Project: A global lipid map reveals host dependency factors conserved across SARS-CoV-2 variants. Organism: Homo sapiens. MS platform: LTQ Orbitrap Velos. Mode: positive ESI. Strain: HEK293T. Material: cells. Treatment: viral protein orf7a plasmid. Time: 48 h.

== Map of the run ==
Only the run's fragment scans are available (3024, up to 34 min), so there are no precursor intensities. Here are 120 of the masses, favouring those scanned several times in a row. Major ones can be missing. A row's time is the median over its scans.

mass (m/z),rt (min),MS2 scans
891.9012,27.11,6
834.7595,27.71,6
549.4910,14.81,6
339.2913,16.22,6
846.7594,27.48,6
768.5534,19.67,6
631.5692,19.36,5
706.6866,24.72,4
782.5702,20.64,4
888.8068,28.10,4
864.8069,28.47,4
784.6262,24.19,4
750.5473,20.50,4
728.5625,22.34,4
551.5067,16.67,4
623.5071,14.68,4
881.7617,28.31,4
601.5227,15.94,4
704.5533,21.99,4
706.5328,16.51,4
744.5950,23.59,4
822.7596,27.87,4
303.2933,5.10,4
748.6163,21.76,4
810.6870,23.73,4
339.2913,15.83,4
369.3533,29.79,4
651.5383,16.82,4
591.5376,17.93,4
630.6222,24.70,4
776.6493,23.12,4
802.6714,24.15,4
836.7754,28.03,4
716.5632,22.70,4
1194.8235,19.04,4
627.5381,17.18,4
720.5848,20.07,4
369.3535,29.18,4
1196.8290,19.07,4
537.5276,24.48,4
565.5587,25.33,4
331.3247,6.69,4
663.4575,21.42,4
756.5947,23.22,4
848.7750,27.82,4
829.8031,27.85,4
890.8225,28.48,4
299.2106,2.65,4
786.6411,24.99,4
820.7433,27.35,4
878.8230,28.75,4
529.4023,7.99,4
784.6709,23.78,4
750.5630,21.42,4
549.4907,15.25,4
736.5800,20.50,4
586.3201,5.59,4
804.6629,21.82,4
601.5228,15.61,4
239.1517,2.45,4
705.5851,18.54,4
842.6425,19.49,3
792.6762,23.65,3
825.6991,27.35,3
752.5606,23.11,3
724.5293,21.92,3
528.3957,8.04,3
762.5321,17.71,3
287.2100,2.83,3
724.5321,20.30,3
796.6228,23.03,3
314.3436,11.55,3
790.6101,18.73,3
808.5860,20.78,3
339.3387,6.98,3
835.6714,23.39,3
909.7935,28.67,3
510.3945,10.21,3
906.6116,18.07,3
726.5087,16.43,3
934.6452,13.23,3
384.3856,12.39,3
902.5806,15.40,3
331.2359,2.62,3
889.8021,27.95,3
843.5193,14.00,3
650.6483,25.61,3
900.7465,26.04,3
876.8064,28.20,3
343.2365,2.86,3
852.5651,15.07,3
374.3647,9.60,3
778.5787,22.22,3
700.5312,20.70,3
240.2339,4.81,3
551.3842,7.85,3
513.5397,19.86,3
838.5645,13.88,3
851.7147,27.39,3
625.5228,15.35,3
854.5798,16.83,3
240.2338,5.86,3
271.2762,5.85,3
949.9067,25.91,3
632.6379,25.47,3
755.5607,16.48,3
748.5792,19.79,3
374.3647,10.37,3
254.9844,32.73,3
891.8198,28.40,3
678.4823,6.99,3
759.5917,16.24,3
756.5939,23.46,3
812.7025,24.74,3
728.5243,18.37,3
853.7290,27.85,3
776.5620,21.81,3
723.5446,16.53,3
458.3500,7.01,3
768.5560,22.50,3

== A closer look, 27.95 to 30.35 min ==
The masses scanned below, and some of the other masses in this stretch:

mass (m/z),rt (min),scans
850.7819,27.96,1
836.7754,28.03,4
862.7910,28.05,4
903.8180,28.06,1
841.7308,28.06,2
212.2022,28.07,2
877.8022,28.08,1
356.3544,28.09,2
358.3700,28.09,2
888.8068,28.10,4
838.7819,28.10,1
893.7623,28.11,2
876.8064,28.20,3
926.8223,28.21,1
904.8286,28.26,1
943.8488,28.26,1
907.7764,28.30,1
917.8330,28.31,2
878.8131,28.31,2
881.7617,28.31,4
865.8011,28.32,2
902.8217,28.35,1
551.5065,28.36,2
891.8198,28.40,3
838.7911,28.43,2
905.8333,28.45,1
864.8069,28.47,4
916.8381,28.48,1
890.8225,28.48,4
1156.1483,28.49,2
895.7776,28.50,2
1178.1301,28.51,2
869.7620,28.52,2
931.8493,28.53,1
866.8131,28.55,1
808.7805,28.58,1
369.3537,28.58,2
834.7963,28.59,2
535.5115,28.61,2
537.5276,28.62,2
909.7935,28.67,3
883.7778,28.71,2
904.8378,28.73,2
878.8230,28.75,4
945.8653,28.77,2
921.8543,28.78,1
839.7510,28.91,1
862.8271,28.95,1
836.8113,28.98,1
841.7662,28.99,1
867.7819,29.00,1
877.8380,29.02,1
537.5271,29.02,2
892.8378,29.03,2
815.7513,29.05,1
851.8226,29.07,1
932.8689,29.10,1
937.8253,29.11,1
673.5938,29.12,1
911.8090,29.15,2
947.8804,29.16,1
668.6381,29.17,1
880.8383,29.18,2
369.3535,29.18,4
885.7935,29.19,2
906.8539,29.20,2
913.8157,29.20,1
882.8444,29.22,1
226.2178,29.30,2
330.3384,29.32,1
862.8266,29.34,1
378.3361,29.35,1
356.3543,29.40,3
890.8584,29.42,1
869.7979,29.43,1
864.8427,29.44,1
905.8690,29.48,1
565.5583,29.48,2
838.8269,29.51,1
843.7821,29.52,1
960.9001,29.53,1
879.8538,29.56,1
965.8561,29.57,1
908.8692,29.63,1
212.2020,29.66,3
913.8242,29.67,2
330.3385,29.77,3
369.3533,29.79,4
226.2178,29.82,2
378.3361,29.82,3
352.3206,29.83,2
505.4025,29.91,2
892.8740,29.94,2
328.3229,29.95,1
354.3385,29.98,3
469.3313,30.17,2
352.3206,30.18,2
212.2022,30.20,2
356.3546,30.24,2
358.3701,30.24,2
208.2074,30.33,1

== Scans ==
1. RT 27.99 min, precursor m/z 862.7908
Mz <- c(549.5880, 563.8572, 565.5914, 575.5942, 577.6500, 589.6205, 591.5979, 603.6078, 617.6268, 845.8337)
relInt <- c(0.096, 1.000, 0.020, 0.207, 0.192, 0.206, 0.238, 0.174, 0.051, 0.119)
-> Ion formula C54H104NO6+; adduct and structure open. This scan alone may not settle the call. Much of the strong signal is not assigned to this ion.

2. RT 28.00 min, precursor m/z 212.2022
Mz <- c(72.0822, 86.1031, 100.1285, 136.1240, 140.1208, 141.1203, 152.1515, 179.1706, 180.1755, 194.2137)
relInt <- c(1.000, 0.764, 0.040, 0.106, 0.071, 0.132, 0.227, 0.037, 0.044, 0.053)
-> Tentative composition C13H26NO+. This scan alone may not settle the call. Much of the strong signal is not assigned to this ion.

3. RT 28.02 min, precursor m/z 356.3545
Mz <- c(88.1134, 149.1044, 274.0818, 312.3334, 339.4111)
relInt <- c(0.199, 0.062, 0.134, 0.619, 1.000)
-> Ion formula C22H46NO2+; adduct and structure open.

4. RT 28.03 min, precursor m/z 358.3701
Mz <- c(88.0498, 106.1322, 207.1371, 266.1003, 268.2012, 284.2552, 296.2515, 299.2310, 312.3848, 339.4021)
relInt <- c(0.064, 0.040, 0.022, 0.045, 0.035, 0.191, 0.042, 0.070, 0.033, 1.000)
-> Tentative composition C22H48NO2+.

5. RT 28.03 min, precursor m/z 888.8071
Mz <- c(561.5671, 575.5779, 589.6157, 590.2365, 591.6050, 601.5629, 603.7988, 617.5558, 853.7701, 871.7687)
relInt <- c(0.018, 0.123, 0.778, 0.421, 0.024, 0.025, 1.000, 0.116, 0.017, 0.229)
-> Tentative composition C56H106NO6+.

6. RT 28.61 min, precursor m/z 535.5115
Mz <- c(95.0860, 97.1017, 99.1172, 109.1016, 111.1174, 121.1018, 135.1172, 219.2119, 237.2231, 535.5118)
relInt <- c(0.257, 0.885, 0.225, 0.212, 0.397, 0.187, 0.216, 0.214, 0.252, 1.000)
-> Tentative composition C35H67O3+.
Peaks:
95.0860 C7H11+
97.1017 C7H13+
99.1172 C7H15+
109.1016 C8H13+
111.1174 C8H15+
121.1018 C9H13+
135.1172 C10H15+
219.2119 C16H27+
237.2231 C16H29O+
535.5118 precursor

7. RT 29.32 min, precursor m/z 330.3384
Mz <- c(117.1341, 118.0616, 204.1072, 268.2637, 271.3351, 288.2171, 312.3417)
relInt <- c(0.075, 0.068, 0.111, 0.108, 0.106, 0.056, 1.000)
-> Ion formula C20H44NO2+; adduct and structure open. Much of the strong signal is not assigned to this ion.

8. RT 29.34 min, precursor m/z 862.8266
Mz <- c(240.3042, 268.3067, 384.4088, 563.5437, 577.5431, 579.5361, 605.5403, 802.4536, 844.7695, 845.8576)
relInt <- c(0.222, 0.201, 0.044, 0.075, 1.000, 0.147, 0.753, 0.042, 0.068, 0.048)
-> Tentative composition C55H108NO5+.

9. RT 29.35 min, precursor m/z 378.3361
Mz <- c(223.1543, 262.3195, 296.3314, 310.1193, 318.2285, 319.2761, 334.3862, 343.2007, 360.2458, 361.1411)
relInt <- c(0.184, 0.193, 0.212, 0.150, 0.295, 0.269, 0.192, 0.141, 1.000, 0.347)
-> Tentative composition C22H45NNaO2+. This ion alone may not settle the call. Much of the strong signal is not assigned to this ion.

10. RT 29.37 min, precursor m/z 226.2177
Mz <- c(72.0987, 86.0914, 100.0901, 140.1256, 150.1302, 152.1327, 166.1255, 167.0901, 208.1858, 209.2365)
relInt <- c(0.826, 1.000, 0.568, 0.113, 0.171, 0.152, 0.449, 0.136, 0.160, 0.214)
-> Tentative composition C14H28NO+. This scan alone may not settle the call. Much of the strong signal is not assigned to this ion.

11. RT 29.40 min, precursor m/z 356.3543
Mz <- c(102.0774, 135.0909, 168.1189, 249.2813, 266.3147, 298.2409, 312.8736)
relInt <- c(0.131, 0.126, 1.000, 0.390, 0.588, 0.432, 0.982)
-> Ion formula C22H46NO2+; adduct and structure open. Much of the strong signal is not assigned to this ion.

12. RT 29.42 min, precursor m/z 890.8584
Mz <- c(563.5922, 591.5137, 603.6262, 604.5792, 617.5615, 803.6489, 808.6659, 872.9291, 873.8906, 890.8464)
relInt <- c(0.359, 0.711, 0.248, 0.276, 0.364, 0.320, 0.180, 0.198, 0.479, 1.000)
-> Tentative composition C57H112NO5+.

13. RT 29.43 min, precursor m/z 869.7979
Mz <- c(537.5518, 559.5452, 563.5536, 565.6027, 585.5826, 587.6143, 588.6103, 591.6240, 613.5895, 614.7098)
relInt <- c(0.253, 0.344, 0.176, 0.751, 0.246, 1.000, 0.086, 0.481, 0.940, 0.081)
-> Tentative composition C55H106NaO5+. This ion alone may not settle the call.

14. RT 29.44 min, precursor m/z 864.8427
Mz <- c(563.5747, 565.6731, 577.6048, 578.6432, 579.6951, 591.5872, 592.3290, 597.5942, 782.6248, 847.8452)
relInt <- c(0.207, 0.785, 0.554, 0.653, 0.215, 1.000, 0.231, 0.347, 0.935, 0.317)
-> Tentative composition C55H110NO5+. This scan alone may not settle the call.

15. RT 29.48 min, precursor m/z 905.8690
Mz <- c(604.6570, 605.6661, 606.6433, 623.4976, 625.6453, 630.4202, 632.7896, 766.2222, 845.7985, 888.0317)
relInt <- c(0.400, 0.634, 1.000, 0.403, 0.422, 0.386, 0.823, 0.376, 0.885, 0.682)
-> Tentative composition C57H113N2O5+. This ion alone may not settle the call.

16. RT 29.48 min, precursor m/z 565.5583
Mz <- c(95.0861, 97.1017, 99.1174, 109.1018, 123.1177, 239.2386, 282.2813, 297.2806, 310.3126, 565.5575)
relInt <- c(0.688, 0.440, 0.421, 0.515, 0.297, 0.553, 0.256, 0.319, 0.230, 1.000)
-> Tentative formulas, best first: C37H73O3+, score 0.83. If right, neutral C37H72O3, [M+H]+. If C37H73O3+: fragment formulas: 297.2806 C19H37O2+, 239.2386 C16H31O+, 123.1177 C9H15+, 109.1018 C8H13+, 99.1174 C7H15+, 97.1017 C7H13+, 95.0861 C7H11+.

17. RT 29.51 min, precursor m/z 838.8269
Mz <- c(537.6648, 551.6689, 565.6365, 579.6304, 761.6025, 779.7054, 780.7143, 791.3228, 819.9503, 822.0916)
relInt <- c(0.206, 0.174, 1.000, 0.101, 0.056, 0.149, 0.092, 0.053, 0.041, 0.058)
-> Tentative composition C53H108NO5+. This scan alone may not settle the call.

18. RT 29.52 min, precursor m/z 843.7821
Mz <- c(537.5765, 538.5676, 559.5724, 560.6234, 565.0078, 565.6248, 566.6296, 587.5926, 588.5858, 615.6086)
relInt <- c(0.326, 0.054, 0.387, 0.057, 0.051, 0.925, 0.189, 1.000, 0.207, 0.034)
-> Tentative composition C53H104NaO5+. This ion alone may not settle the call.

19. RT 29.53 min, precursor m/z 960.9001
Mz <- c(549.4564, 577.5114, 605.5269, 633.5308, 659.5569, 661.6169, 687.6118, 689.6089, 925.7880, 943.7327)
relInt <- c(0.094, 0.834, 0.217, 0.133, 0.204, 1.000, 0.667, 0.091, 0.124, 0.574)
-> Ion formula C61H118NO6+; adduct and structure open.

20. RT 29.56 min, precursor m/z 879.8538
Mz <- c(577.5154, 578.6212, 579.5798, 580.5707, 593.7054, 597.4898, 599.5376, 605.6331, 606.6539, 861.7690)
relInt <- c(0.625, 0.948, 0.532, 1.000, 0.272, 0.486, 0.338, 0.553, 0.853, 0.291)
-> Tentative composition C55H111N2O5+. This ion alone may not settle the call.

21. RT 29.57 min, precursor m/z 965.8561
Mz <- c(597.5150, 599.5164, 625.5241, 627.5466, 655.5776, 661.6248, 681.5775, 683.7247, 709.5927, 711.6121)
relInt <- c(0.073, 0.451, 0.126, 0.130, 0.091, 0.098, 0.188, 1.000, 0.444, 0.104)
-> Tentative composition C61H114NaO6+. This scan alone may not settle the call.

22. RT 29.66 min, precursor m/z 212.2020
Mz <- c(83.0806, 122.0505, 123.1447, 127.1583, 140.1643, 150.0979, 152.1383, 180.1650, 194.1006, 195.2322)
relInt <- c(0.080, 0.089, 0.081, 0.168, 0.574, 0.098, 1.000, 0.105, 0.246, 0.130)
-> Tentative composition C13H26NO+. Much of the strong signal is not assigned to this ion.

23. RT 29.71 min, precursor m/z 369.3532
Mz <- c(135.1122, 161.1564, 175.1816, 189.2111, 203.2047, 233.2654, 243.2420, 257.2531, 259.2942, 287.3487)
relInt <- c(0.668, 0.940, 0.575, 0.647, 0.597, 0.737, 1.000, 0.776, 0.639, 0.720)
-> Ion formula C27H45+; adduct and structure open. This scan alone may not settle the call. Much of the strong signal is not assigned to this ion.

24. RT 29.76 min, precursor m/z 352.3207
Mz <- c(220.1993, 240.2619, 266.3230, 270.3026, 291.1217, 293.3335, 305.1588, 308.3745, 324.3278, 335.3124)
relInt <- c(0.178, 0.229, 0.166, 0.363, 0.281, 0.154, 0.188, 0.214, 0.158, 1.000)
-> Ion formula C20H43NNaO2+; adduct and structure open. This ion alone may not settle the call. Much of the strong signal is not assigned to this ion.

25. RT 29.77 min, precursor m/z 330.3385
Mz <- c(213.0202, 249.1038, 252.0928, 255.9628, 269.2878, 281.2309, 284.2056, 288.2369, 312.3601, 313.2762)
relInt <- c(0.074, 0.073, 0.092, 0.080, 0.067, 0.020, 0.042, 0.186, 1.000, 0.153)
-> Tentative composition C20H44NO2+. Much of the strong signal is not assigned to this ion.

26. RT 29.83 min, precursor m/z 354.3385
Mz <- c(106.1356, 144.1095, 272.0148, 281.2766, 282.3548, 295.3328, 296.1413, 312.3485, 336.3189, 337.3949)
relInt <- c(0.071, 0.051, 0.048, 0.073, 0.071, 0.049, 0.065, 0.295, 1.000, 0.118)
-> Tentative composition C22H44NO2+. Much of the strong signal is not assigned to this ion.

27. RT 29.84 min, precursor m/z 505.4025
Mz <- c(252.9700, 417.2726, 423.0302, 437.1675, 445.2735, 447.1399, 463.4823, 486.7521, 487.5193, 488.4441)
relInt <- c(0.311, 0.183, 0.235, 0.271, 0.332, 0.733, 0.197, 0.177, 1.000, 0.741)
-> Tentative composition C30H53N2O4+. This scan alone may not settle the call. Much of the strong signal is not assigned to this ion.

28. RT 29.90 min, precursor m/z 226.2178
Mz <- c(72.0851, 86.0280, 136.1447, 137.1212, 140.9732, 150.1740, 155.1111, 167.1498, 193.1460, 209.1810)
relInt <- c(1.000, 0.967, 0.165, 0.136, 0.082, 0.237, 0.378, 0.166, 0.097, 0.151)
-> Tentative composition C14H28NO+. This scan alone may not settle the call. Much of the strong signal is not assigned to this ion.

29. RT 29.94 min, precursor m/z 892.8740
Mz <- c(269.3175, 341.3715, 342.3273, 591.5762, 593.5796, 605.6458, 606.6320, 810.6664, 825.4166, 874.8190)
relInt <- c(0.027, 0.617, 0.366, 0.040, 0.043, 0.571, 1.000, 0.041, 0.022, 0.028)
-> Tentative composition C57H114NO5+.

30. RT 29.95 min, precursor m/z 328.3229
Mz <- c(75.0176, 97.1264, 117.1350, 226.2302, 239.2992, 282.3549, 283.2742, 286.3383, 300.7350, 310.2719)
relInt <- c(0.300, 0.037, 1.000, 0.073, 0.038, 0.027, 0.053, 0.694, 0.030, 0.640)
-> Tentative composition C20H42NO2+. Much of the strong signal is not assigned to this ion.

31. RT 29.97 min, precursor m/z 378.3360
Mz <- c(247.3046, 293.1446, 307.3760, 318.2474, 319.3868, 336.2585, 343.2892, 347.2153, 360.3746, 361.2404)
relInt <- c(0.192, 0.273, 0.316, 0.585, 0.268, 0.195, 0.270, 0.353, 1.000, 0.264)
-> Ion formula C22H45NNaO2+; adduct and structure open. This ion alone may not settle the call. Much of the strong signal is not assigned to this ion.

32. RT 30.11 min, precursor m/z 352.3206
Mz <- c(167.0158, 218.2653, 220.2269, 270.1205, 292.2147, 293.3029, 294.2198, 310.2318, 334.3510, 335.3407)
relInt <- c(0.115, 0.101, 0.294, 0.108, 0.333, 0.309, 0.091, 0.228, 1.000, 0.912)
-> Tentative composition C20H43NNaO2+. This ion alone may not settle the call. Much of the strong signal is not assigned to this ion.

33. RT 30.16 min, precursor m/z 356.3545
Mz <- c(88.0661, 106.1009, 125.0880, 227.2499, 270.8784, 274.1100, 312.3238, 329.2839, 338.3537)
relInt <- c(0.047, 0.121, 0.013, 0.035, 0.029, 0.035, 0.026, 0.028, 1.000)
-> Tentative composition C22H46NO2+. Much of the strong signal is not assigned to this ion.

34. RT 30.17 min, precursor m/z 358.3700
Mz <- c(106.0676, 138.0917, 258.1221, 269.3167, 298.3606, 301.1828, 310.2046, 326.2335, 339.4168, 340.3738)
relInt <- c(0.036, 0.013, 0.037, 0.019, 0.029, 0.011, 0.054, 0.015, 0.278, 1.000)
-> Tentative composition C22H48NO2+.

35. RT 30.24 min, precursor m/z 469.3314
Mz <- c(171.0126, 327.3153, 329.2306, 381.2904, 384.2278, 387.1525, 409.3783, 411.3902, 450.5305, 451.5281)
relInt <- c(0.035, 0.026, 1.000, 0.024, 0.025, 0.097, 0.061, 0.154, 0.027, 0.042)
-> Tentative composition C28H46NaO4+. This scan alone may not settle the call. Much of the strong signal is not assigned to this ion.

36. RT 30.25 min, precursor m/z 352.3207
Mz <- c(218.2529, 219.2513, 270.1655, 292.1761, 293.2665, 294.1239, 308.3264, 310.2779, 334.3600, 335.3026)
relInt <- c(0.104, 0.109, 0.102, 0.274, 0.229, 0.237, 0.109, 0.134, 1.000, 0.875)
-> Tentative composition C20H43NNaO2+. This ion alone may not settle the call. Much of the strong signal is not assigned to this ion.

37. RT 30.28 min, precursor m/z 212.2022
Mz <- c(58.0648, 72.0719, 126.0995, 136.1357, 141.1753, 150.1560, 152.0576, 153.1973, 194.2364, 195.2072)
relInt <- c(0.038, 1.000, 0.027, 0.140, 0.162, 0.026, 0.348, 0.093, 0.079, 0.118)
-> Tentative composition C13H26NO+. This scan alone may not settle the call. Much of the strong signal is not assigned to this ion.

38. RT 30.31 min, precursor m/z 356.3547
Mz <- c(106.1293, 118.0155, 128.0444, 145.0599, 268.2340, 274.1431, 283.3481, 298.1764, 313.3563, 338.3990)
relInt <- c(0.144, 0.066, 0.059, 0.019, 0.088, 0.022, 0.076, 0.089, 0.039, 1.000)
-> Ion formula C22H46NO2+; adduct and structure open. This scan alone may not settle the call. Much of the strong signal is not assigned to this ion.

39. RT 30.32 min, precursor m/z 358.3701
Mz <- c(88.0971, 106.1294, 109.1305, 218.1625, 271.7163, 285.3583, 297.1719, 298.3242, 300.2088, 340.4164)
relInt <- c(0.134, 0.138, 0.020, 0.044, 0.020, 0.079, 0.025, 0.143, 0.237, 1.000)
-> Tentative composition C22H48NO2+.

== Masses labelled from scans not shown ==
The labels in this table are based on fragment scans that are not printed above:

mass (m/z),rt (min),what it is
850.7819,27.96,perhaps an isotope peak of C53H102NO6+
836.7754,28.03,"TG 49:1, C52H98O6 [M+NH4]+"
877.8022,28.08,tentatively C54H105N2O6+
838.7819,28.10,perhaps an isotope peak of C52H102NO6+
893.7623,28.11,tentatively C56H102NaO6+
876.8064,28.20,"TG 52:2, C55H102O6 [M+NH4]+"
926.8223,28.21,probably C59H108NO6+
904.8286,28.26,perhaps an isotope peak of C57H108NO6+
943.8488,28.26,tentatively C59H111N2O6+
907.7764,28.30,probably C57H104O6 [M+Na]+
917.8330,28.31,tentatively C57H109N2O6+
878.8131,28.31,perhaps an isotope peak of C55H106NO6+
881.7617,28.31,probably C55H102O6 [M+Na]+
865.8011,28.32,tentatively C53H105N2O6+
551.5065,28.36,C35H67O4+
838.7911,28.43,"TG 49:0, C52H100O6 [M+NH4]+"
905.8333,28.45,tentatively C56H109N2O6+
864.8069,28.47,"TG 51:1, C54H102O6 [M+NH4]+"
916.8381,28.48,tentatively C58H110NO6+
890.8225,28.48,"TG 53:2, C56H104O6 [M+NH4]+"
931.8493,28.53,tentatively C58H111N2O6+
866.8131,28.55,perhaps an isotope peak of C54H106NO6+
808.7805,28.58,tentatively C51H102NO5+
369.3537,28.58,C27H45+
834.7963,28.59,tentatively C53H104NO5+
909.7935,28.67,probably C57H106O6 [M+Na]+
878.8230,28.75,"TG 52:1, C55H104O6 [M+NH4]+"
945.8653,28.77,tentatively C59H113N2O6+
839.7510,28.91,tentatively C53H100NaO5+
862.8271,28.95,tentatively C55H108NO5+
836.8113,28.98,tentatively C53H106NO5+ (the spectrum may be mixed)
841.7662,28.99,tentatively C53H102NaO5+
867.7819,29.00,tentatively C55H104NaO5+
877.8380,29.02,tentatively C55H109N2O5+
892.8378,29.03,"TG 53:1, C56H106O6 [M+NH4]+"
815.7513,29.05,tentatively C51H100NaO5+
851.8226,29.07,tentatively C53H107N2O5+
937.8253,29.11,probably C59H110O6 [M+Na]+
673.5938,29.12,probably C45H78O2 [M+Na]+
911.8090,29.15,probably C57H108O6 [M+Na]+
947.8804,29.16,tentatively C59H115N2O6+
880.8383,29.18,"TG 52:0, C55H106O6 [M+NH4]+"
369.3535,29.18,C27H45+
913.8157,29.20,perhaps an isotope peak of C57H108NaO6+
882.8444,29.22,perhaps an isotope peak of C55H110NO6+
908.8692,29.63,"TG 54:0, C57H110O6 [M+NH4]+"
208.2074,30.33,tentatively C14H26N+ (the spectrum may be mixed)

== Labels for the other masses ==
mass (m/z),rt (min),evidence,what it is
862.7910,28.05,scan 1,probably C54H104NO6+ (the spectrum may be mixed)
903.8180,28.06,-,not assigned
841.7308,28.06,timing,probably [M+Na]+ of the molecule that gives 836.7754 (TG 49:1)
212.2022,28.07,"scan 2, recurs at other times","tentatively C13H26NO+ (the spectrum may be mixed) (perhaps background, or a peak's tail)"
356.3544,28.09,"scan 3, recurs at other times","probably C22H46NO2+ (perhaps background, or a peak's tail)"
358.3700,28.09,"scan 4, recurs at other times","tentatively C22H48NO2+ (perhaps background, or a peak's tail)"
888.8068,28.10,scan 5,tentatively C56H106NO6+
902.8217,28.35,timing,probably [M+NH4]+ of the molecule that gives 907.7764 (C57H104O6)
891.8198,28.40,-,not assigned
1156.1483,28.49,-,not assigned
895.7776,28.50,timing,probably [M+Na]+ of the molecule that gives 890.8225 (TG 53:2)
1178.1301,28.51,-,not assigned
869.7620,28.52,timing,probably [M+Na]+ of the molecule that gives 864.8069 (TG 51:1)
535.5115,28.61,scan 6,tentatively C35H67O3+
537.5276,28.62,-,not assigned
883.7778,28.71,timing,probably [M+Na]+ of the molecule that gives 878.8230 (TG 52:1)
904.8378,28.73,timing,probably [M+NH4]+ of the molecule that gives 909.7935 (C57H106O6)
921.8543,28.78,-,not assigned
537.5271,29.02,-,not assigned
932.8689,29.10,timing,probably [M+NH4]+ of the molecule that gives 937.8253 (C59H110O6)
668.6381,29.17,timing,probably [M+NH4]+ of the molecule that gives 673.5938 (C45H78O2)
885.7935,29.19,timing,probably [M+Na]+ of the molecule that gives 880.8383 (TG 52:0)
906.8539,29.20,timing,probably [M+NH4]+ of the molecule that gives 911.8090 (C57H108O6)
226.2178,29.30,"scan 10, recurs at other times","tentatively C14H28NO+ (the spectrum may be mixed) (perhaps background, or a peak's tail)"
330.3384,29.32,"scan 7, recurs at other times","probably C20H44NO2+ (the spectrum may be mixed) (perhaps background, or a peak's tail)"
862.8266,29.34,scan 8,tentatively C55H108NO5+
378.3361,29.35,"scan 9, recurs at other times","tentatively C22H45NNaO2+ (the spectrum may be mixed) (perhaps background, or a peak's tail)"
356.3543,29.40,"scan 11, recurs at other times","probably C22H46NO2+ (the spectrum may be mixed) (perhaps background, or a peak's tail)"
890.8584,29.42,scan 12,tentatively C57H112NO5+
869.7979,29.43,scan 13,tentatively C55H106NaO5+
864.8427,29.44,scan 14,tentatively C55H110NO5+
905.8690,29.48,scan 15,tentatively C57H113N2O5+
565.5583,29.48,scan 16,not assigned
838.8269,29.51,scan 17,tentatively C53H108NO5+
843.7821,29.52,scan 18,tentatively C53H104NaO5+
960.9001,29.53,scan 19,probably C61H118NO6+
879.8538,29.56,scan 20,tentatively C55H111N2O5+
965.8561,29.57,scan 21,tentatively C61H114NaO6+
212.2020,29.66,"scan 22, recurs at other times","tentatively C13H26NO+ (the spectrum may be mixed) (perhaps background, or a peak's tail)"
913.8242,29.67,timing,probably [M+Na]+ of the molecule that gives 908.8692 (TG 54:0)
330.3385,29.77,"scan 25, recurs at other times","tentatively C20H44NO2+ (the spectrum may be mixed) (perhaps background, or a peak's tail)"
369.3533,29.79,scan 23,probably C27H45+ (the spectrum may be mixed)
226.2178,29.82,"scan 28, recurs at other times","tentatively C14H28NO+ (the spectrum may be mixed) (perhaps background, or a peak's tail)"
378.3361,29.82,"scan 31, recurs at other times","probably C22H45NNaO2+ (the spectrum may be mixed) (perhaps background, or a peak's tail)"
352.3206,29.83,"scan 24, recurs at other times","probably C20H43NNaO2+ (the spectrum may be mixed) (perhaps background, or a peak's tail)"
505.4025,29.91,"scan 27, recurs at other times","tentatively C30H53N2O4+ (the spectrum may be mixed) (perhaps background, or a peak's tail)"
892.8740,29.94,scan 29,tentatively C57H114NO5+
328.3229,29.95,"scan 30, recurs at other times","tentatively C20H42NO2+ (the spectrum may be mixed) (perhaps background, or a peak's tail)"
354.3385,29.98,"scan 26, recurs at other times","tentatively C22H44NO2+ (the spectrum may be mixed) (perhaps background, or a peak's tail)"
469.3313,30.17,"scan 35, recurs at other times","tentatively C28H46NaO4+ (the spectrum may be mixed) (perhaps background, or a peak's tail)"
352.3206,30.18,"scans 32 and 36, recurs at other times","tentatively C20H43NNaO2+ (the spectrum may be mixed) (perhaps background, or a peak's tail)"
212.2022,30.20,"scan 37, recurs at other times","tentatively C13H26NO+ (the spectrum may be mixed) (perhaps background, or a peak's tail)"
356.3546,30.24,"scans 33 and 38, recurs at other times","tentatively C22H46NO2+ (the spectrum may be mixed) (perhaps background, or a peak's tail)"
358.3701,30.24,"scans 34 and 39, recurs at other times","tentatively C22H48NO2+ (perhaps background, or a peak's tail)"

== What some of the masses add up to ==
- At 28.03 min, 2 masses probably come from one molecule, TG 49:1 (C52H98O6): 836.7754 [M+NH4]+ and 841.7308 [M+Na]+.
- At 28.30 min, 2 masses probably come from one molecule, C57H104O6: 907.7764 [M+Na]+ and 902.8217 [M+NH4]+.
- At 28.47 min, 2 masses probably come from one molecule, TG 51:1 (C54H102O6): 864.8069 [M+NH4]+ and 869.7620 [M+Na]+.
- At 28.48 min, 2 masses probably come from one molecule, TG 53:2 (C56H104O6): 890.8225 [M+NH4]+ and 895.7776 [M+Na]+.
- At 28.67 min, 2 masses probably come from one molecule, C57H106O6: 909.7935 [M+Na]+ and 904.8378 [M+NH4]+.
- At 28.75 min, 2 masses probably come from one molecule, TG 52:1 (C55H104O6): 878.8230 [M+NH4]+ and 883.7778 [M+Na]+.
- At 29.11 min, 2 masses probably come from one molecule, C59H110O6: 937.8253 [M+Na]+ and 932.8689 [M+NH4]+.
- At 29.12 min, 2 masses probably come from one molecule, C45H78O2: 673.5938 [M+Na]+ and 668.6381 [M+NH4]+.
- At 29.15 min, 2 masses probably come from one molecule, C57H108O6: 911.8090 [M+Na]+ and 906.8539 [M+NH4]+.
- At 29.18 min, 2 masses probably come from one molecule, TG 52:0 (C55H106O6): 880.8383 [M+NH4]+ and 885.7935 [M+Na]+.
- At 29.63 min, 2 masses probably come from one molecule, TG 54:0 (C57H110O6): 908.8692 [M+NH4]+ and 913.8242 [M+Na]+.